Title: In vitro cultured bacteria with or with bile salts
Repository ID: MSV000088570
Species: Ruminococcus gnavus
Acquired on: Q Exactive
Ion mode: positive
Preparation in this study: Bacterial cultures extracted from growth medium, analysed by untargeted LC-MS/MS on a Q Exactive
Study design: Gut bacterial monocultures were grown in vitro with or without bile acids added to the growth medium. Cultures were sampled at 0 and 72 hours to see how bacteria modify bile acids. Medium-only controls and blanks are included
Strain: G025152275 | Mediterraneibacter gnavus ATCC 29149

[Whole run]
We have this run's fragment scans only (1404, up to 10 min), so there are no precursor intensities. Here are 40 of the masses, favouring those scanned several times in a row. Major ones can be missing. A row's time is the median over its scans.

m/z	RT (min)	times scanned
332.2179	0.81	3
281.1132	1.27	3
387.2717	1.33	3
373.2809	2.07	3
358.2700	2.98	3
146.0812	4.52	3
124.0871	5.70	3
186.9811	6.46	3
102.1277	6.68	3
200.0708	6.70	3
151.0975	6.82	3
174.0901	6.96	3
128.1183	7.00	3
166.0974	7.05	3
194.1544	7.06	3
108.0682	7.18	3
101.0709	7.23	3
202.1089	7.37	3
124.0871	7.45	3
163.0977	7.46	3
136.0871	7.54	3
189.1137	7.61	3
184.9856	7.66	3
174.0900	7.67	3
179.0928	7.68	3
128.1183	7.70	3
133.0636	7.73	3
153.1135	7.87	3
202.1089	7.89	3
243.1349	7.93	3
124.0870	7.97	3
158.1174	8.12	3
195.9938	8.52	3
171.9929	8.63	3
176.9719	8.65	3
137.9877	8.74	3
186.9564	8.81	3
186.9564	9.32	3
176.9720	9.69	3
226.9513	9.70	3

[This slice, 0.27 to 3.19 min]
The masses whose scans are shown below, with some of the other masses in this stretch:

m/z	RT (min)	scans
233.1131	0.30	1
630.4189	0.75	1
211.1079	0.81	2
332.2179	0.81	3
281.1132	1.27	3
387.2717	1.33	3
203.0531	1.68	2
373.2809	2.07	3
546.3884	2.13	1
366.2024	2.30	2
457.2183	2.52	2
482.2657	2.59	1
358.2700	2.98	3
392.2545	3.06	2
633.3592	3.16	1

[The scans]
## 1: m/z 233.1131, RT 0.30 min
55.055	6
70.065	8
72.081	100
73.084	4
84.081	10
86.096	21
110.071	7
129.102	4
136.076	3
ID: Likely formula C9H16N2O5 ([M+H]+, ion C9H17N2O5+). Confidence 0.99.
Annotated peaks:
  55.055 = C4H7+
  70.065 = C4H8N+
  72.081 = C4H10N+
  84.081 = C5H10N+
  86.096 = C5H12N+
Chance of each structure for C9H16N2O5 [M+H]+:
  H-val-asp-oh, CC(C)C(N)C(=O)NC(CC(=O)O)C(=O)O, p=0.15
  not listed, p=0.85

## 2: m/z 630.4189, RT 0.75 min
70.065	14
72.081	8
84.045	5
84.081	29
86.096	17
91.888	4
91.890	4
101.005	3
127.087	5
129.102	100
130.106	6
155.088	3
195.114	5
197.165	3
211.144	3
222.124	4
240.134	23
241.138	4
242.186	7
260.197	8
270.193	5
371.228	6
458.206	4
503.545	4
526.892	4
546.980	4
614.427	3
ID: Tentatively CC(C)CC(N)C(=O)NC(CCCCN)C(=O)NC(CCC(=O)O)C(=O)NC(CCCCN)C(=O)NC(CC(C)C)C(=O)O or a related isomer (C29H55N7O8, [M+H]+). Confidence 0.52.
Annotated peaks:
  70.065 = C4H8N+
  72.081 = C4H10N+
  84.045 = C4H6NO+
  84.081 = C5H10N+
  86.096 = C5H12N+
  127.087 = C6H11N2O+
  129.102 = C6H13N2O+
  195.114 = C10H15N2O2+
  222.124 = C11H16N3O2+
  240.134 = C11H18N3O3+
  242.186 = C12H24N3O2+
  260.197 = C12H26N3O3+
  270.193 = C12H24N5O2+

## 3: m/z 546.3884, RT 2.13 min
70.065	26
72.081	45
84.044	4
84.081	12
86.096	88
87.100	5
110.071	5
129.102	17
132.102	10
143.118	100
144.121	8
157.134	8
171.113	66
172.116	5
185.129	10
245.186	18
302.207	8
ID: Small ions: 171.113 C8H15N2O2+, 157.134 C8H17N2O+, 143.118 C7H15N2O+, 132.102 C6H14NO2+, 129.102 C6H13N2O+, 86.096 C5H12N+, 84.081 C5H10N+, 72.081 C4H10N+, 70.065 C4H8N+. Possible markers: 86.096 (leucine or isoleucine immonium), 70.065 (proline immonium).

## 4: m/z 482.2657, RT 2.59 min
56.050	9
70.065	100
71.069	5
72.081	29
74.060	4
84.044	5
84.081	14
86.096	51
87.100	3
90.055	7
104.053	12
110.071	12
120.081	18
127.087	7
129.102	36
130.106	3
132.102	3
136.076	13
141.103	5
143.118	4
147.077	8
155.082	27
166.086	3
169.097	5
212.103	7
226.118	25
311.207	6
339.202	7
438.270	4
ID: Small ions: 169.097 C8H13N2O2+, 155.082 C7H11N2O2+, 147.077 C5H11N2O3+, 141.103 C7H13N2O+, 136.076 C8H10NO+, 129.102 C6H13N2O+, 127.087 C6H11N2O+, 120.081 C8H10N+, 110.071 C5H8N3+, 90.055 C3H8NO2+, 86.096 C5H12N+, 84.081 C5H10N+, 84.044 C4H6NO+, 72.081 C4H10N+, 70.065 C4H8N+, 56.050 C3H6N+. Possible markers: 120.081 (phenylalanine immonium), 86.096 (leucine or isoleucine immonium), 70.065 (proline immonium).

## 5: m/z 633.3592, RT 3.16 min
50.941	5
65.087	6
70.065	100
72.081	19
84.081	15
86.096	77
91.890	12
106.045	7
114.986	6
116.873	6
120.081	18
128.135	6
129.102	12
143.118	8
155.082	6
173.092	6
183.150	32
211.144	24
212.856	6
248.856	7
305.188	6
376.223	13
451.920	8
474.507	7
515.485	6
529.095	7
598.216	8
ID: Best ion formula, uncertain: C31H49N6O8+. The call may need more than this one scan. Confidence 0.76.
Annotated peaks:
  70.065 = C4H8N+
  72.081 = C4H10N+
  84.081 = C5H10N+
  86.096 = C5H12N+
  120.081 = C8H10N+
  129.102 = C6H13N2O+
  143.118 = C7H15N2O+
  155.082 = C7H11N2O2+
  173.092 = C7H13N2O3+
  183.150 = C10H19N2O+
  211.144 = C11H19N2O2+
  376.223 = C20H30N3O4+

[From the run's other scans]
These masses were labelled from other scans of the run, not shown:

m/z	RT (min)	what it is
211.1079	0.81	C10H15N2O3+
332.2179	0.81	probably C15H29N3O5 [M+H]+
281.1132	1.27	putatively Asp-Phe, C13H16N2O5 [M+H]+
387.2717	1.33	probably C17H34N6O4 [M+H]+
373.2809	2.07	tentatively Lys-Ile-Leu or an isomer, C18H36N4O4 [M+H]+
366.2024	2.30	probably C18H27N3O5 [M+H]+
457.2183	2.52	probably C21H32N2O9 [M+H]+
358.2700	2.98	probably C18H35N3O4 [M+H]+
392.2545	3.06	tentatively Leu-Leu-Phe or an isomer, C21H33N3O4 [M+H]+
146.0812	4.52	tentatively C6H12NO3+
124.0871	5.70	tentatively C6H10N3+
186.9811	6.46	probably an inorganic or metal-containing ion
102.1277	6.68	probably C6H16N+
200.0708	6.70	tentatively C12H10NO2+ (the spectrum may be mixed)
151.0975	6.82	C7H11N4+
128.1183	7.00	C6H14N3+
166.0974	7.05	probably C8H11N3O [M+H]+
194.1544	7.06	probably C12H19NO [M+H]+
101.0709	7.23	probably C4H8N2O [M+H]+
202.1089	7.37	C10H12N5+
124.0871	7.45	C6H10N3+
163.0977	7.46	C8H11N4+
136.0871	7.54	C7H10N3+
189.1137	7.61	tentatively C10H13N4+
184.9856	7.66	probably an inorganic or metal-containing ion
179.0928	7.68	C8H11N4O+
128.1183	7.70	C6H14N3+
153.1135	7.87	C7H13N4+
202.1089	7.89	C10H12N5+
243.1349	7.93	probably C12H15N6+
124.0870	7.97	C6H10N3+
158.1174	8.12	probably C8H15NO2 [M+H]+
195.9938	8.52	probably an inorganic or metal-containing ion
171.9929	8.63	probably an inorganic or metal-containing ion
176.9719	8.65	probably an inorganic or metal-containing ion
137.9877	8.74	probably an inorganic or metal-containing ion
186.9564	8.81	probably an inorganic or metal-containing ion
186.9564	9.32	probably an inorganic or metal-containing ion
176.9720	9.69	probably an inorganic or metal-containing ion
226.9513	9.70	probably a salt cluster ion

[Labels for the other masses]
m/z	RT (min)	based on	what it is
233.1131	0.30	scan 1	probably C9H16N2O5 [M+H]+
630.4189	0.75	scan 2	tentatively CC(C)CC(N)C(=O)NC(CCCCN)C(=O)NC(CCC(=O)O)C(=O)NC(CCCCN)C(=O)NC(CC(C)C)C(=O)O or an isomer, C29H55N7O8 [M+H]+
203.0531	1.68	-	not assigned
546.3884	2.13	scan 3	not assigned
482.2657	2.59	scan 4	not assigned
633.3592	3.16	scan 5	tentatively C31H49N6O8+
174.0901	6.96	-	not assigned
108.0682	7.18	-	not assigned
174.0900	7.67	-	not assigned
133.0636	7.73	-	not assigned